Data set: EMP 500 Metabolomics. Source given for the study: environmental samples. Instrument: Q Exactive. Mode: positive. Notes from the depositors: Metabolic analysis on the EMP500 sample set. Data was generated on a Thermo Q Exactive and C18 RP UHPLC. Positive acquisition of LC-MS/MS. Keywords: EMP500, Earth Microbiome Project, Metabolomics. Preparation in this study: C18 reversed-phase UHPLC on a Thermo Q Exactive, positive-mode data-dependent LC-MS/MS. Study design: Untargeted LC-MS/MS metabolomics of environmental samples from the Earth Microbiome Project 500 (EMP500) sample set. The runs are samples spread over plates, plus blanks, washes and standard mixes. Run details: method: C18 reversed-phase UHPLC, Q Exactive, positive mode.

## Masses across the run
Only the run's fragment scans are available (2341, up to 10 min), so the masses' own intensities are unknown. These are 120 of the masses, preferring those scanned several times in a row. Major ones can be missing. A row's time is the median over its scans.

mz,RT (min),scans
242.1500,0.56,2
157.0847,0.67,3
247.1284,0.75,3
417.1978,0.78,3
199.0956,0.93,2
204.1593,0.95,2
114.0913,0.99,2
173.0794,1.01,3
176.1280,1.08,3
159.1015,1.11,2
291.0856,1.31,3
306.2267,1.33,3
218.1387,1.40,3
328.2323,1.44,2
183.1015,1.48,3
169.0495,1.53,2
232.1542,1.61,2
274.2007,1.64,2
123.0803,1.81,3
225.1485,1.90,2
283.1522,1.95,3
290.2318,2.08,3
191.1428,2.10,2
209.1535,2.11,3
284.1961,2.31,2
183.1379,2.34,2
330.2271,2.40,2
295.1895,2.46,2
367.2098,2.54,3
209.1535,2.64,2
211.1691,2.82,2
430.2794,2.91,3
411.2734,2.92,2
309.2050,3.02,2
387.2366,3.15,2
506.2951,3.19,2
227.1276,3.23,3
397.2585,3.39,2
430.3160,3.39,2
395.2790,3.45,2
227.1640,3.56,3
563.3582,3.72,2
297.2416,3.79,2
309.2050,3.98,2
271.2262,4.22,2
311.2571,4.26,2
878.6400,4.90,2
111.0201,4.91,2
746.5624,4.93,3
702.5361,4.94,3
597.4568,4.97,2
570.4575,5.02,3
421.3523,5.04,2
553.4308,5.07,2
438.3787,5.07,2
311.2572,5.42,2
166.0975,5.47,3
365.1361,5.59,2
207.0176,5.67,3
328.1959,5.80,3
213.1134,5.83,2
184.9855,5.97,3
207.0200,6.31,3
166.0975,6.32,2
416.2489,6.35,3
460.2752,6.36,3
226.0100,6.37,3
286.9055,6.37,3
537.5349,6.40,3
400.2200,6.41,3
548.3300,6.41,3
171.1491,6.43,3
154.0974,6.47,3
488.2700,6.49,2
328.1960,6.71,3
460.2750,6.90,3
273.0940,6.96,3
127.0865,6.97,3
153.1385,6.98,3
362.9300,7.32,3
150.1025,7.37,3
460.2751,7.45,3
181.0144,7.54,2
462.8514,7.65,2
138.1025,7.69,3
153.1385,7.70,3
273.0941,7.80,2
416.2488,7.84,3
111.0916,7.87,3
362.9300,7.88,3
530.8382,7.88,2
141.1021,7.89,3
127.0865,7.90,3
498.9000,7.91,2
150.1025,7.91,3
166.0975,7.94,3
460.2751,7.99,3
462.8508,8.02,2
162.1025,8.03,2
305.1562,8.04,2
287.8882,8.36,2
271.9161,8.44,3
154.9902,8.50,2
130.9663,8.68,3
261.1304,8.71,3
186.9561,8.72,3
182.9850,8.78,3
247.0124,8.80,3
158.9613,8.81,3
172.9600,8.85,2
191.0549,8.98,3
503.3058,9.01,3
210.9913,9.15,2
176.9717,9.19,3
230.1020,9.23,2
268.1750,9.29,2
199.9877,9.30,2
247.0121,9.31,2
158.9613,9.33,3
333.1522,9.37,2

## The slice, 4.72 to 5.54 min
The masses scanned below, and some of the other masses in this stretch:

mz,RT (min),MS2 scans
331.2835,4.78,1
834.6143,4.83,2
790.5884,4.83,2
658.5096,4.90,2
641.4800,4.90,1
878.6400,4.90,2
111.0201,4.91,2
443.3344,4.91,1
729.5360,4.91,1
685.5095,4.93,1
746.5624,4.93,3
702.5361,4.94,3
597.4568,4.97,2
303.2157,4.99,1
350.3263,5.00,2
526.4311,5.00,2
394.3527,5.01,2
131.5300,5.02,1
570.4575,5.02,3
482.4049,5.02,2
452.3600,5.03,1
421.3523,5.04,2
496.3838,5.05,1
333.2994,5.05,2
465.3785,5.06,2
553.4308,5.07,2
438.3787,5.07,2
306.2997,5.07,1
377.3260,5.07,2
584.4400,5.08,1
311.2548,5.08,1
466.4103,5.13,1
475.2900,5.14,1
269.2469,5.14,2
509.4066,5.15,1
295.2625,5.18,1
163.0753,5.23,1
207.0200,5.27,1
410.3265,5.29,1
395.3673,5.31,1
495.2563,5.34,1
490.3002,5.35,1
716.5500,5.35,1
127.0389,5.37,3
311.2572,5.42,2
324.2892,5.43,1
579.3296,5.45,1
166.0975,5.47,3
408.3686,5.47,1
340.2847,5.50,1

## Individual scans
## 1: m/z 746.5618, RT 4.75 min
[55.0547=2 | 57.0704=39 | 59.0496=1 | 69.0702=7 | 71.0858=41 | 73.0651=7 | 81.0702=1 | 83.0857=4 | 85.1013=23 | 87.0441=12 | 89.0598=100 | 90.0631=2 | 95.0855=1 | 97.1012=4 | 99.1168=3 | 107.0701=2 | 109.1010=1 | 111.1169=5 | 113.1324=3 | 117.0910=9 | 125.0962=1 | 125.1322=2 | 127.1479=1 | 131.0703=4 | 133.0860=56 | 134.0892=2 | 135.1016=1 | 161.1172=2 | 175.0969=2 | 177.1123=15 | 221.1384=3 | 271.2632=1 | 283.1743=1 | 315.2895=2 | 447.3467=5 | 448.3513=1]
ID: Ion C37H80NO13+, likely [M+NH4]+ of C37H76O13; structure open. (p = 0.98). Class: Organooxygen compounds.
Fragment ions:
m/z 57.0704 C4H9+
m/z 69.0702 C5H9+
m/z 71.0858 C5H11+
m/z 73.0651 C4H9O+
m/z 83.0857 C6H11+
m/z 85.1013 C6H13+
m/z 87.0441 C4H7O2+
m/z 89.0598 C4H9O2+
m/z 111.1169 C8H15+
m/z 117.0910 C6H13O2+
m/z 133.0860 C6H13O3+
m/z 177.1123 C8H17O4+

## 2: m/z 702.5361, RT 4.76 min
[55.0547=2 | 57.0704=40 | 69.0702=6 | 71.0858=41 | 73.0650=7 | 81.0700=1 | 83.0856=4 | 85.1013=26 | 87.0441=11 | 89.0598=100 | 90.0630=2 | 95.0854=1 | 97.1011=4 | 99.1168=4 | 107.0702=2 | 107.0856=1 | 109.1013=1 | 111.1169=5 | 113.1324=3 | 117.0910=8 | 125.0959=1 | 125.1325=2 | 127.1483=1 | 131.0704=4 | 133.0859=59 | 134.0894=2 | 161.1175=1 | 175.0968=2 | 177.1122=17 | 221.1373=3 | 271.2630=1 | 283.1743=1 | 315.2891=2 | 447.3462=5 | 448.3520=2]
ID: Ion C35H76NO12+, likely [M+NH4]+ of C35H72O12; structure open. (p = 0.96). Class: Organooxygen compounds.
Fragment ions:
m/z 57.0704 C4H9+
m/z 69.0702 C5H9+
m/z 71.0858 C5H11+
m/z 73.0650 C4H9O+
m/z 83.0856 C6H11+
m/z 85.1013 C6H13+
m/z 87.0441 C4H7O2+
m/z 89.0598 C4H9O2+
m/z 97.1011 C7H13+
m/z 99.1168 C7H15+
m/z 111.1169 C8H15+
m/z 117.0910 C6H13O2+
m/z 133.0859 C6H13O3+
m/z 177.1122 C8H17O4+

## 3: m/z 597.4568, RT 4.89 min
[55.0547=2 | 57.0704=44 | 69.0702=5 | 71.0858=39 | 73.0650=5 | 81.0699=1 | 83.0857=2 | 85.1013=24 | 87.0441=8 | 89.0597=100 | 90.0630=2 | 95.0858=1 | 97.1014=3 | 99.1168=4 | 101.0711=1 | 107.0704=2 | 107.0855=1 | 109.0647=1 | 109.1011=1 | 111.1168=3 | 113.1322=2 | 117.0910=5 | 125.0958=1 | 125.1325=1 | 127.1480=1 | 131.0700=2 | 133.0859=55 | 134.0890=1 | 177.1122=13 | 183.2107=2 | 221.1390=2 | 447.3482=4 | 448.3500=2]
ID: Ion C31H65O10+, likely [M+H]+ of C31H64O10; structure open. (p = 0.99). Class: Organooxygen compounds.
Fragment ions:
m/z 57.0704 C4H9+
m/z 69.0702 C5H9+
m/z 71.0858 C5H11+
m/z 73.0650 C4H9O+
m/z 85.1013 C6H13+
m/z 87.0441 C4H7O2+
m/z 89.0597 C4H9O2+
m/z 117.0910 C6H13O2+
m/z 133.0859 C6H13O3+
m/z 177.1122 C8H17O4+
Candidates for C31H64O10 [M+H]+, with the chance of each:
CCCCCCCCCCCCCOCCOCCOCCOCCOCCOCCOCCOCCOCCO 0.29
CC(C)CCCCCCCCCCOCCOCCOCCOCCOCCOCCOCCOCCOCCO 0.06
CCCCCCCCCCC(C)COCCOCCOCCOCCOCCOCCOCCOCCOCCO 0.03
something else 0.62

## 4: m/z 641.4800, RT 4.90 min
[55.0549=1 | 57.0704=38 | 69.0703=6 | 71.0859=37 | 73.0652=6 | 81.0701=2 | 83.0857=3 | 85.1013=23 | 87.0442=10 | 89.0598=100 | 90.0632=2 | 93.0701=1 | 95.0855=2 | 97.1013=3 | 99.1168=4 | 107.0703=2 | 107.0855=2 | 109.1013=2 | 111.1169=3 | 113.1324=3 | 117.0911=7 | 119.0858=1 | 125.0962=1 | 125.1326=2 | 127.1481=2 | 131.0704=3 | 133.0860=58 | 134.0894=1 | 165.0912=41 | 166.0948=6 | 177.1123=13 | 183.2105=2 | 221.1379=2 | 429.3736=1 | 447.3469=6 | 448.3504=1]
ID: Ion C33H69O11+, likely [M+H]+ of C33H68O11; structure open. (p = 0.98).
Fragment ions:
m/z 57.0704 C4H9+
m/z 69.0703 C5H9+
m/z 71.0859 C5H11+
m/z 73.0652 C4H9O+
m/z 85.1013 C6H13+
m/z 87.0442 C4H7O2+
m/z 89.0598 C4H9O2+
m/z 99.1168 C7H15+
m/z 117.0911 C6H13O2+
m/z 133.0860 C6H13O3+
m/z 165.0912 C10H13O2+
m/z 177.1123 C8H17O4+

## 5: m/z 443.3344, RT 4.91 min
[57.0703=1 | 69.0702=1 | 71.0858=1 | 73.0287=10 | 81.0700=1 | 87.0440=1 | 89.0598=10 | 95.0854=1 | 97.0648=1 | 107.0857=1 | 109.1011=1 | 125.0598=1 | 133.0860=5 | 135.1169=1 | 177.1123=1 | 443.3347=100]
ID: Ion C23H48NaO6+, likely [M+Na]+ of C23H48O6; structure open. (p = 0.90). Class: Organooxygen compounds. This ion alone may not settle the call.
Fragment ions:
m/z 57.0703 C4H9+
m/z 69.0702 C5H9+
m/z 71.0858 C5H11+
m/z 73.0287 C3H5O2+
m/z 81.0700 C6H9+
m/z 87.0440 C4H7O2+
m/z 95.0854 C7H11+
m/z 97.0648 C6H9O+
m/z 107.0857 C8H11+
m/z 109.1011 C8H13+
m/z 125.0598 C7H9O2+
m/z 135.1169 C10H15+
m/z 443.3347 C23H48NaO6+ precursor

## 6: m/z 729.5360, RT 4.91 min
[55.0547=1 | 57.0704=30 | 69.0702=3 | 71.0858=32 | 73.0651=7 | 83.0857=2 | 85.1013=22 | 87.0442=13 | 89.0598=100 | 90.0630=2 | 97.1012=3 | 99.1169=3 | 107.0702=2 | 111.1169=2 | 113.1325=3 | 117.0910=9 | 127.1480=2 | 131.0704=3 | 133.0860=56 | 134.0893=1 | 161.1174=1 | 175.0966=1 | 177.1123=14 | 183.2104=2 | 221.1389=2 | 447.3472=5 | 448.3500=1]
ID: Appears at about the same time as scan 1, and the two masses fit one molecule, C37H76O13, as [M+NH4]+ there and [M+H]+ here. The ion is then C37H77O13+.
Fragment ions:
m/z 57.0704 C4H9+
m/z 71.0858 C5H11+
m/z 73.0651 C4H9O+
m/z 85.1013 C6H13+
m/z 87.0442 C4H7O2+
m/z 89.0598 C4H9O2+
m/z 117.0910 C6H13O2+
m/z 133.0860 C6H13O3+
m/z 177.1123 C8H17O4+

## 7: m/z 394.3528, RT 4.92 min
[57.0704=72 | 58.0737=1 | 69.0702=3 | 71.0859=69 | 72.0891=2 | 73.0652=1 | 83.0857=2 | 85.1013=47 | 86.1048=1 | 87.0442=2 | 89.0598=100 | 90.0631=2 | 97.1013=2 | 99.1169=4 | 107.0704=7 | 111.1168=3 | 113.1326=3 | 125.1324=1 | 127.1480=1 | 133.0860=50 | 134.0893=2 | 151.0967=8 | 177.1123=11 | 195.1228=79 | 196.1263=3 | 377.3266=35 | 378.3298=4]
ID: Ion C21H48NO5+, likely [M+NH4]+ of C21H44O5; structure open. (p = 0.99). Class: Organooxygen compounds.
Fragment ions:
m/z 57.0704 C4H9+
m/z 71.0859 C5H11+
m/z 85.1013 C6H13+
m/z 99.1169 C7H15+
m/z 107.0704 C4H11O3+
m/z 151.0967 C6H15O4+
m/z 195.1228 C8H19O5+
m/z 377.3266 C21H45O5+ (NH3 lost)

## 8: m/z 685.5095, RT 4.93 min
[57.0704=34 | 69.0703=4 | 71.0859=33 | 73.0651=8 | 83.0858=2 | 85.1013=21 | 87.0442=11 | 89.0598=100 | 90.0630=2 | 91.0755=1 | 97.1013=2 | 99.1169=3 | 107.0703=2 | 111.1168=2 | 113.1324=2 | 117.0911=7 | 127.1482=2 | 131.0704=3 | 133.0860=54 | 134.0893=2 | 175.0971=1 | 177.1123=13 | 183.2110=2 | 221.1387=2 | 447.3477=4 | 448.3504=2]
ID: Elutes with scan 2, and the two masses fit one molecule, C35H72O12, as [M+NH4]+ there and [M+H]+ here. The ion is then C35H73O12+.
Fragment ions:
m/z 57.0704 C4H9+
m/z 71.0859 C5H11+
m/z 73.0651 C4H9O+
m/z 85.1013 C6H13+
m/z 87.0442 C4H7O2+
m/z 89.0598 C4H9O2+
m/z 117.0911 C6H13O2+
m/z 133.0860 C6H13O3+
m/z 177.1123 C8H17O4+

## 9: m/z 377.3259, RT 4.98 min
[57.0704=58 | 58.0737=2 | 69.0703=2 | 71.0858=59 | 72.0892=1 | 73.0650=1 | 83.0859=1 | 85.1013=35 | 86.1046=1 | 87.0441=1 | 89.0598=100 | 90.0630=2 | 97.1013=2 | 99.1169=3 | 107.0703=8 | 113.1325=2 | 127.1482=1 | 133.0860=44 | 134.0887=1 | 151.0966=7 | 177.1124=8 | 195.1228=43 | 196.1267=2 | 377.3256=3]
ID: Appears at about the same time as scan 7, and together they fit one molecule, C21H44O5, as [M+NH4]+ there and [M+H]+ here. [M+H]+ of C21H44O5; a weak lead is 2-[2-[2-(2-tridecoxyethoxy)ethoxy]ethoxy]ethanol, CCCCCCCCCCCCCOCCOCCOCCOCCO or something close to it. (p = 0.58). Class: Organooxygen compounds.
Fragment ions:
m/z 57.0704 C4H9+
m/z 71.0858 C5H11+
m/z 85.1013 C6H13+
m/z 107.0703 C4H11O3+
m/z 151.0966 C6H15O4+
m/z 195.1228 C8H19O5+
m/z 377.3256 C21H45O5+ precursor

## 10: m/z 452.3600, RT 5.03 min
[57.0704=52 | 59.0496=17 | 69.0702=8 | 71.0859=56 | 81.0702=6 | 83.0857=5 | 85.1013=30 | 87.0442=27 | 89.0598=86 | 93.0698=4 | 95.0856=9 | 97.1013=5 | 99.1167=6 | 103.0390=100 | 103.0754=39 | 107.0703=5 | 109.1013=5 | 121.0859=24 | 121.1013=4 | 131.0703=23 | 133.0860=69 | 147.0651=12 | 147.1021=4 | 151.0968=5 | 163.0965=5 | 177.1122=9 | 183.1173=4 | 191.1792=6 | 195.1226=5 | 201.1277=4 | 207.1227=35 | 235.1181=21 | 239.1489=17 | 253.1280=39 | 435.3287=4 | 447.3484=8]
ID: Ion C23H50NO7+, likely [M+NH4]+ of C23H46O7; structure open. (p = 0.97). Class: Carboxylic acids and derivatives.
Fragment ions:
m/z 57.0704 C4H9+
m/z 59.0496 C3H7O+
m/z 69.0702 C5H9+
m/z 71.0859 C5H11+
m/z 81.0702 C6H9+
m/z 83.0857 C6H11+
m/z 85.1013 C6H13+
m/z 87.0442 C4H7O2+
m/z 89.0598 C4H9O2+
m/z 95.0856 C7H11+
m/z 97.1013 C7H13+
m/z 99.1167 C7H15+
m/z 103.0390 C4H7O3+
m/z 103.0754 C5H11O2+
m/z 107.0703 C4H11O3+
m/z 109.1013 C8H13+
m/z 121.0859 C5H13O3+
m/z 121.1013 C9H13+
m/z 131.0703 C6H11O3+
m/z 133.0860 C6H13O3+
m/z 147.0651 C6H11O4+
m/z 151.0968 C6H15O4+
m/z 163.0965 C7H15O4+
m/z 177.1122 C8H17O4+
m/z 191.1792 C14H23+
m/z 195.1226 C8H19O5+
m/z 201.1277 C14H17O+
m/z 207.1227 C9H19O5+
m/z 235.1181 C10H19O6+
m/z 239.1489 C10H23O6+
m/z 253.1280 C10H21O7+

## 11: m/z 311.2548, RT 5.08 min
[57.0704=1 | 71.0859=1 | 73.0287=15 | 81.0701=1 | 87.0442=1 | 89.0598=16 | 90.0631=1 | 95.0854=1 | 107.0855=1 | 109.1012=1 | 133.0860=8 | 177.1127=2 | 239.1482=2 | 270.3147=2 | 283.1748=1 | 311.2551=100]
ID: Ion C17H36NaO3+, likely [M+Na]+ of C17H36O3; structure open. This ion alone may not settle the call. (p = 0.91).
Fragment ions:
m/z 57.0704 C4H9+
m/z 71.0859 C5H11+
m/z 73.0287 C3H5O2+
m/z 81.0701 C6H9+
m/z 87.0442 C4H7O2+
m/z 95.0854 C7H11+
m/z 107.0855 C8H11+
m/z 109.1012 C8H13+
m/z 311.2551 C17H36NaO3+ precursor

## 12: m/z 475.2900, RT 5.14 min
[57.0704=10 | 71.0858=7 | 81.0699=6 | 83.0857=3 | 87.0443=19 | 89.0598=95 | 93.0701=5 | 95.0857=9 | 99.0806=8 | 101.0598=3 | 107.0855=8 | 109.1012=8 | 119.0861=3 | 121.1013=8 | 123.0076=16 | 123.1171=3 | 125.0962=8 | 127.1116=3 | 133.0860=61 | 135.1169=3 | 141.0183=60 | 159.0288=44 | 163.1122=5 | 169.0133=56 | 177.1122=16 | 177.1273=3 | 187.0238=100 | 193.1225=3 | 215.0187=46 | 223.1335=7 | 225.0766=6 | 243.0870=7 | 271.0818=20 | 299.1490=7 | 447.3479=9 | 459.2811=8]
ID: Ion C24H43O9+, likely [M+H]+ of C24H42O9; structure open. (p = 0.90).
Fragment ions:
m/z 57.0704 C4H9+
m/z 71.0858 C5H11+
m/z 81.0699 C6H9+
m/z 87.0443 C4H7O2+
m/z 89.0598 C4H9O2+
m/z 93.0701 C7H9+
m/z 95.0857 C7H11+
m/z 99.0806 C6H11O+
m/z 107.0855 C8H11+
m/z 109.1012 C8H13+
m/z 121.1013 C9H13+
m/z 125.0962 C8H13O+
m/z 133.0860 C6H13O3+
m/z 141.0183 C6H5O4+
m/z 159.0288 C6H7O5+
m/z 163.1122 C11H15O+
m/z 169.0133 C7H5O5+
m/z 177.1122 C8H17O4+
m/z 187.0238 C7H7O6+
m/z 215.0187 C8H7O7+
m/z 223.1335 C13H19O3+
m/z 225.0766 C11H13O5+
m/z 243.0870 C11H15O6+
m/z 299.1490 C15H23O6+

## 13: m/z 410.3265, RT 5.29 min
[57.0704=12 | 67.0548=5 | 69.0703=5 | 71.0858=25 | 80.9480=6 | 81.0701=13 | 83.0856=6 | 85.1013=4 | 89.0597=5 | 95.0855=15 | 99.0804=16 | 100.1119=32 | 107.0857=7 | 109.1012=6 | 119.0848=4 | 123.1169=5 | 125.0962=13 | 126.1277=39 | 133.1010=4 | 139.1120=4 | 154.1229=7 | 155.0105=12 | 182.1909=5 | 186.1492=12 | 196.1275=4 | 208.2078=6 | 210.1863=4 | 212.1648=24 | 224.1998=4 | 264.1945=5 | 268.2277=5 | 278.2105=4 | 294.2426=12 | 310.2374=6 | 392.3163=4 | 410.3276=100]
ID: The ion is C24H44NO4+. (p = 0.97).
Fragment ions:
m/z 57.0704 C4H9+
m/z 67.0548 C5H7+
m/z 69.0703 C5H9+
m/z 71.0858 C5H11+
m/z 81.0701 C6H9+
m/z 83.0856 C6H11+
m/z 85.1013 C6H13+
m/z 95.0855 C7H11+
m/z 99.0804 C6H11O+
m/z 100.1119 C6H14N+
m/z 107.0857 C8H11+
m/z 109.1012 C8H13+
m/z 119.0848 C9H11+
m/z 123.1169 C9H15+
m/z 125.0962 C8H13O+
m/z 126.1277 C8H16N+
m/z 133.1010 C10H13+
m/z 139.1120 C9H15O+
m/z 154.1229 C9H16NO+
m/z 182.1909 C12H24N+
m/z 186.1492 C10H20NO2+
m/z 210.1863 C13H24NO+
m/z 212.1648 C12H22NO2+
m/z 224.1998 C14H26NO+
m/z 264.1945 C16H26NO2+
m/z 268.2277 C16H30NO2+
m/z 278.2105 C17H28NO2+
m/z 294.2426 C18H32NO2+
m/z 310.2374 C18H32NO3+
m/z 392.3163 C24H42NO3+ (H2O lost)
m/z 410.3276 C24H44NO4+ precursor

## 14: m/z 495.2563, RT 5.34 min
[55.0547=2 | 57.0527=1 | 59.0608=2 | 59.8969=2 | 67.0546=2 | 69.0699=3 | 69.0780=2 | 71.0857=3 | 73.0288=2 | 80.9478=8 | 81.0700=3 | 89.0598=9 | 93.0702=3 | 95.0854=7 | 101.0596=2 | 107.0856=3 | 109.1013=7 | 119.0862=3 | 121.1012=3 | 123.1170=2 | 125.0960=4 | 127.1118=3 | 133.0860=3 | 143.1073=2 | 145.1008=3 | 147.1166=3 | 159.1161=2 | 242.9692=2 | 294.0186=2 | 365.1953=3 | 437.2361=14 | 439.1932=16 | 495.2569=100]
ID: Ion C24H40NaO9+, likely [M+Na]+ of C24H40O9; structure open. (p = 0.90). Class: Carboxylic acids and derivatives. This ion alone may not settle the call.
Fragment ions:
m/z 55.0547 C4H7+
m/z 67.0546 C5H7+
m/z 69.0699 C5H9+
m/z 71.0857 C5H11+
m/z 73.0288 C3H5O2+
m/z 81.0700 C6H9+
m/z 89.0598 C4H9O2+
m/z 93.0702 C7H9+
m/z 95.0854 C7H11+
m/z 101.0596 C5H9O2+
m/z 107.0856 C8H11+
m/z 109.1013 C8H13+
m/z 119.0862 C9H11+
m/z 121.1012 C9H13+
m/z 123.1170 C9H15+
m/z 125.0960 C8H13O+
m/z 127.1118 C8H15O+
m/z 133.0860 C6H13O3+
m/z 143.1073 C8H15O2+
m/z 145.1008 C11H13+
m/z 147.1166 C11H15+
m/z 159.1161 C12H15+
m/z 439.1932 C20H32NaO9+ (C4H8 lost)
m/z 495.2569 C24H40NaO9+ precursor

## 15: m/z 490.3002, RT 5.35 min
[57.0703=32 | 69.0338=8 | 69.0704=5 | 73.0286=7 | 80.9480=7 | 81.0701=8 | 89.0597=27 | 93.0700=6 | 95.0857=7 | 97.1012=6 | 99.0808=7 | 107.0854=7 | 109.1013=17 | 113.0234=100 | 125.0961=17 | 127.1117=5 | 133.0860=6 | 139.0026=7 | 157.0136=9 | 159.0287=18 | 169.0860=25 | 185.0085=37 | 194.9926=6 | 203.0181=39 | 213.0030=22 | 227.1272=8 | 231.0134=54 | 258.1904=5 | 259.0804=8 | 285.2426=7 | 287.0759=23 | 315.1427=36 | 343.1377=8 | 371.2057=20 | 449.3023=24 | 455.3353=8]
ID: Comes out with scan 14, and the two masses fit one molecule, C24H40O9, as [M+Na]+ there and [M+NH4]+ here. That would make the ion C24H44NO9+.
Fragment ions:
m/z 57.0703 C4H9+
m/z 69.0338 C4H5O+
m/z 69.0704 C5H9+
m/z 73.0286 C3H5O2+
m/z 81.0701 C6H9+
m/z 89.0597 C4H9O2+
m/z 93.0700 C7H9+
m/z 95.0857 C7H11+
m/z 97.1012 C7H13+
m/z 99.0808 C6H11O+
m/z 107.0854 C8H11+
m/z 109.1013 C8H13+
m/z 113.0234 C5H5O3+
m/z 125.0961 C8H13O+
m/z 127.1117 C8H15O+
m/z 133.0860 C6H13O3+
m/z 157.0136 C6H5O5+
m/z 159.0287 C6H7O5+
m/z 169.0860 C9H13O3+
m/z 185.0085 C7H5O6+
m/z 203.0181 C7H7O7+
m/z 213.0030 C8H5O7+
m/z 227.1272 C12H19O4+
m/z 231.0134 C8H7O8+
m/z 259.0804 C11H15O7+
m/z 285.2426 C17H33O3+
m/z 315.1427 C15H23O7+
m/z 371.2057 C19H31O7+

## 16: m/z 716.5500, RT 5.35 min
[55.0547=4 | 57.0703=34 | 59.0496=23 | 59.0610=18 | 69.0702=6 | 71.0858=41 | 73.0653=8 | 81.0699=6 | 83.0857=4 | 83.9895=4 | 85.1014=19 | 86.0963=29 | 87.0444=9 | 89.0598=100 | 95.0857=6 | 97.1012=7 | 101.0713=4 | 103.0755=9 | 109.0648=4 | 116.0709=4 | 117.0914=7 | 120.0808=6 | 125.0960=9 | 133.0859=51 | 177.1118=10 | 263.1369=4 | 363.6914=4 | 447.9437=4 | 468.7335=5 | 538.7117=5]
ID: The ion is C36H78NO12+. (p = 0.99). Class: Organooxygen compounds.
Fragment ions:
m/z 57.0703 C4H9+
m/z 59.0496 C3H7O+
m/z 69.0702 C5H9+
m/z 71.0858 C5H11+
m/z 73.0653 C4H9O+
m/z 81.0699 C6H9+
m/z 83.0857 C6H11+
m/z 85.1014 C6H13+
m/z 87.0444 C4H7O2+
m/z 89.0598 C4H9O2+
m/z 95.0857 C7H11+
m/z 97.1012 C7H13+
m/z 103.0755 C5H11O2+
m/z 109.0648 C7H9O+
m/z 117.0914 C6H13O2+
m/z 125.0960 C8H13O+
m/z 133.0859 C6H13O3+
m/z 177.1118 C8H17O4+

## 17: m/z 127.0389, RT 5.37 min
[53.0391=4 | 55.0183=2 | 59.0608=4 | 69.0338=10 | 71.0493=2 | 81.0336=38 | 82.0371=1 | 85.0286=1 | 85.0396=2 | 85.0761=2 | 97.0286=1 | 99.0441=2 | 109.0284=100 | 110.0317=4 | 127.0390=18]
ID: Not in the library, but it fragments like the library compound (Cc1cc(O)c(C)o1) offset by +13.9793 = +O -H2. (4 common, 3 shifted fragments) Ion C6H7O3+, neutral C6H6O3. Probably CH2 oxidized to a carbonyl; the site is not known. The scaffold is a hypothesis.
Fragment ions:
m/z 55.0183 C3H3O+ (C3H4O2 lost)
m/z 69.0338 C4H5O+ (C2H2O2 lost)
m/z 71.0493 C4H7O+ (C2O2 lost)
m/z 81.0336 C5H5O+ (CH2O2 lost)
m/z 85.0286 C4H5O2+ (C2H2O lost)
m/z 99.0441 C5H7O2+ (CO lost)
m/z 109.0284 C6H5O2+ (H2O lost)
m/z 127.0390 C6H7O3+ precursor

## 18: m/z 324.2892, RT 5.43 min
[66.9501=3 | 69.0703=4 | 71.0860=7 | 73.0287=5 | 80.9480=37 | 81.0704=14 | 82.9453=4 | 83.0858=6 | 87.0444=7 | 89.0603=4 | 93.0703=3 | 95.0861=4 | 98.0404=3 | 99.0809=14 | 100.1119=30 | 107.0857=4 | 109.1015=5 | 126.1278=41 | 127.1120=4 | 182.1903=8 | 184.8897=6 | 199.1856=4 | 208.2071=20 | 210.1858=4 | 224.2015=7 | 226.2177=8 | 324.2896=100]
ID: Ion C20H38NO2+, likely [M+H]+ of C20H37NO2; structure open. (p = 0.80).
Fragment ions:
m/z 69.0703 C5H9+
m/z 71.0860 C5H11+
m/z 73.0287 C3H5O2+
m/z 81.0704 C6H9+
m/z 83.0858 C6H11+
m/z 87.0444 C4H7O2+
m/z 93.0703 C7H9+
m/z 95.0861 C7H11+
m/z 99.0809 C6H11O+
m/z 100.1119 C6H14N+
m/z 107.0857 C8H11+
m/z 109.1015 C8H13+
m/z 126.1278 C8H16N+
m/z 127.1120 C8H15O+
m/z 182.1903 C12H24N+
m/z 208.2071 C14H26N+
m/z 210.1858 C13H24NO+
m/z 224.2015 C14H26NO+
m/z 226.2177 C14H28NO+ (C6H10O lost)
m/z 324.2896 C20H38NO2+ precursor

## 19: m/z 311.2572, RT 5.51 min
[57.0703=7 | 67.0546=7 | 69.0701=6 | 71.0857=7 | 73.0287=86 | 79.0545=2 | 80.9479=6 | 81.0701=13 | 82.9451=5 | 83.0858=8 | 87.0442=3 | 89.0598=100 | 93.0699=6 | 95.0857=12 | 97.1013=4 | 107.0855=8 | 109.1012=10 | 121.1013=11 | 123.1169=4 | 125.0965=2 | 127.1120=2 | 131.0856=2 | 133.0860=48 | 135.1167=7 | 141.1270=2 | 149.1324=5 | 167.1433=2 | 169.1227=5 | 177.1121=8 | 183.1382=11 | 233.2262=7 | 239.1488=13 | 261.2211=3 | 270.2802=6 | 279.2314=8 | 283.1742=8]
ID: A weak lead: FA 18:2;O methyl ester, C19H34O3, [M+H]+. (p = 0.51).
Fragment ions:
m/z 57.0703 C4H9+
m/z 67.0546 C5H7+
m/z 69.0701 C5H9+
m/z 71.0857 C5H11+
m/z 73.0287 C3H5O2+
m/z 81.0701 C6H9+
m/z 83.0858 C6H11+
m/z 93.0699 C7H9+
m/z 95.0857 C7H11+
m/z 107.0855 C8H11+
m/z 109.1012 C8H13+
m/z 121.1013 C9H13+
m/z 123.1169 C9H15+
m/z 135.1167 C10H15+
m/z 149.1324 C11H17+
m/z 169.1227 C10H17O2+
m/z 183.1382 C11H19O2+
m/z 233.2262 C17H29+ (C2H6O3 lost)
m/z 279.2314 C18H31O2+ (CH4O lost)

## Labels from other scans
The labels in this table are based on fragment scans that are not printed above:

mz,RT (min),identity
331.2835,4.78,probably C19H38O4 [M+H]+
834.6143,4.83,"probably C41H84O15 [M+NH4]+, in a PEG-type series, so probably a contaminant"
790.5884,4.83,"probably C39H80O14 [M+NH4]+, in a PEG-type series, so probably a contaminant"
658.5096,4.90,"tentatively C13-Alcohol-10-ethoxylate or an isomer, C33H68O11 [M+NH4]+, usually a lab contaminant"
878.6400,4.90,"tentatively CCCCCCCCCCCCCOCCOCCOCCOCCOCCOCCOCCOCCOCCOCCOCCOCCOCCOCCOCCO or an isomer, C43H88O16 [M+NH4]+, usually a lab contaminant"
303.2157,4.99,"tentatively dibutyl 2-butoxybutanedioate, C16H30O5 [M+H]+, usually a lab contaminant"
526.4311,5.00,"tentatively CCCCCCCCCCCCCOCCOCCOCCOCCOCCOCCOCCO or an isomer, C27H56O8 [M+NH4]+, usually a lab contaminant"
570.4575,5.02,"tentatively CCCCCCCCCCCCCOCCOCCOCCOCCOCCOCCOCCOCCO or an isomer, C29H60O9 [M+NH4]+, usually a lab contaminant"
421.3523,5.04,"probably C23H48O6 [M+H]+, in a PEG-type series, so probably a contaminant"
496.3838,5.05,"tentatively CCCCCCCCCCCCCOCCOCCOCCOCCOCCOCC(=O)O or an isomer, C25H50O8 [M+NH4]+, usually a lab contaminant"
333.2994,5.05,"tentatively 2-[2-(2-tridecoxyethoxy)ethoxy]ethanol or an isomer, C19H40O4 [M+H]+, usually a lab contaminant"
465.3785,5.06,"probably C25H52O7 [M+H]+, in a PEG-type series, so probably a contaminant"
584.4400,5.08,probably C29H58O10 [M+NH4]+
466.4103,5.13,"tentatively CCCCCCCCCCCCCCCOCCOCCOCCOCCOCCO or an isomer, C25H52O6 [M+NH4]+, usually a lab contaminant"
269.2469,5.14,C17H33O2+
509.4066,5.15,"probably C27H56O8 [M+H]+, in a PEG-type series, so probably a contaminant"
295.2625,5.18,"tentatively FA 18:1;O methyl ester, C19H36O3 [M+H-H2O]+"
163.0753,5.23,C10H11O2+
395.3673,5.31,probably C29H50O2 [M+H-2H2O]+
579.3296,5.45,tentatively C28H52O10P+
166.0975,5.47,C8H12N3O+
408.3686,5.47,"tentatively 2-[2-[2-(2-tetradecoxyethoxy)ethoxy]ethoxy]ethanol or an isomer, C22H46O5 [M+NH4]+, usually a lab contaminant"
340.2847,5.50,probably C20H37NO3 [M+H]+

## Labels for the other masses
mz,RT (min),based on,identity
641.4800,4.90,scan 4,probably C33H68O11 [M+H]+
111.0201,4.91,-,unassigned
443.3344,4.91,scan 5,probably C23H48O6 [M+Na]+
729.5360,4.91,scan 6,probably C37H76O13 [M+H]+
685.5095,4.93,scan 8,probably C35H72O12 [M+H]+
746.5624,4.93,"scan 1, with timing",probably [M+NH4]+ of the molecule that gives 729.5360 (C37H76O13)
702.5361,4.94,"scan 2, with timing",probably [M+NH4]+ of the molecule that gives 685.5095 (C35H72O12)
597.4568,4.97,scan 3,"probably C31H64O10 [M+H]+, in a PEG-type series, so probably a contaminant"
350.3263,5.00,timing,"probably [M+NH4]+ of the molecule that gives 333.2994 (tentatively 2-[2-(2-tridecoxyethoxy)ethoxy]ethanol or an isomer), usually a lab contaminant"
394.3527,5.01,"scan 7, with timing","probably [M+NH4]+ of the molecule that gives 377.3260 (C21H44O5), usually a lab contaminant"
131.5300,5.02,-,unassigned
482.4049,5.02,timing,"probably [M+NH4]+ of the molecule that gives 465.3785 (C25H52O7), in a PEG-type series, so probably a contaminant"
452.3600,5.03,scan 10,probably C23H46O7 [M+NH4]+
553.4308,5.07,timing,"probably [M+H]+ of the molecule that gives 570.4575 (tentatively CCCCCCCCCCCCCOCCOCCOCCOCCOCCOCCOCCOCCO or an isomer), usually a lab contaminant"
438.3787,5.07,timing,"probably [M+NH4]+ of the molecule that gives 421.3523 (C23H48O6), in a PEG-type series, so probably a contaminant"
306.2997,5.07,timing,probably [M+NH4]+ of the molecule that gives 311.2548 (C17H36O3)
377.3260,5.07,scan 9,"tentatively 2-[2-[2-(2-tridecoxyethoxy)ethoxy]ethoxy]ethanol or an isomer, C21H44O5 [M+H]+, usually a lab contaminant"
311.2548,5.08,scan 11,probably C17H36O3 [M+Na]+
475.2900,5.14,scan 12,probably C24H42O9 [M+H]+
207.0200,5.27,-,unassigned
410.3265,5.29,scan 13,C24H44NO4+
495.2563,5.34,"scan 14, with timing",probably [M+Na]+ of the molecule that gives 490.3002 (C24H40O9)
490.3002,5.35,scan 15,probably C24H40O9 [M+NH4]+
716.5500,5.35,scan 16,C36H78NO12+
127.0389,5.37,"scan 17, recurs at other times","C6H7O3+ (perhaps background, or a peak's tail)"
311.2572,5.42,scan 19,"tentatively FA 18:2;O methyl ester, C19H34O3 [M+H]+"
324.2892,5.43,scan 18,probably C20H37NO2 [M+H]+

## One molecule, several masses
- At 4.91 min, 2 masses probably come from one molecule, C37H76O13: 729.5360 [M+H]+ and 746.5624 [M+NH4]+.
- At 4.93 min, 2 masses probably come from one molecule, C35H72O12: 685.5095 [M+H]+ and 702.5361 [M+NH4]+.
- At 5.02 min, 2 masses probably come from one molecule, tentatively CCCCCCCCCCCCCOCCOCCOCCOCCOCCOCCOCCOCCO or an isomer (C29H60O9), usually a lab contaminant: 570.4575 [M+NH4]+ and 553.4308 [M+H]+.
- At 5.04 min, 2 masses probably come from one molecule, C23H48O6, in a PEG-type series, so probably a contaminant: 421.3523 [M+H]+ and 438.3787 [M+NH4]+.
- At 5.05 min, 2 masses probably come from one molecule, tentatively 2-[2-(2-tridecoxyethoxy)ethoxy]ethanol or an isomer (C19H40O4), usually a lab contaminant: 333.2994 [M+H]+ and 350.3263 [M+NH4]+.
- At 5.06 min, 2 masses probably come from one molecule, C25H52O7, in a PEG-type series, so probably a contaminant: 465.3785 [M+H]+ and 482.4049 [M+NH4]+.
- At 5.07 min, 2 masses probably come from one molecule, tentatively 2-[2-[2-(2-tridecoxyethoxy)ethoxy]ethoxy]ethanol or an isomer (C21H44O5), usually a lab contaminant: 377.3260 [M+H]+ and 394.3527 [M+NH4]+.
- At 5.08 min, 2 masses probably come from one molecule, C17H36O3: 311.2548 [M+Na]+ and 306.2997 [M+NH4]+.
- At 5.35 min, 2 masses probably come from one molecule, C24H40O9: 490.3002 [M+NH4]+ and 495.2563 [M+Na]+.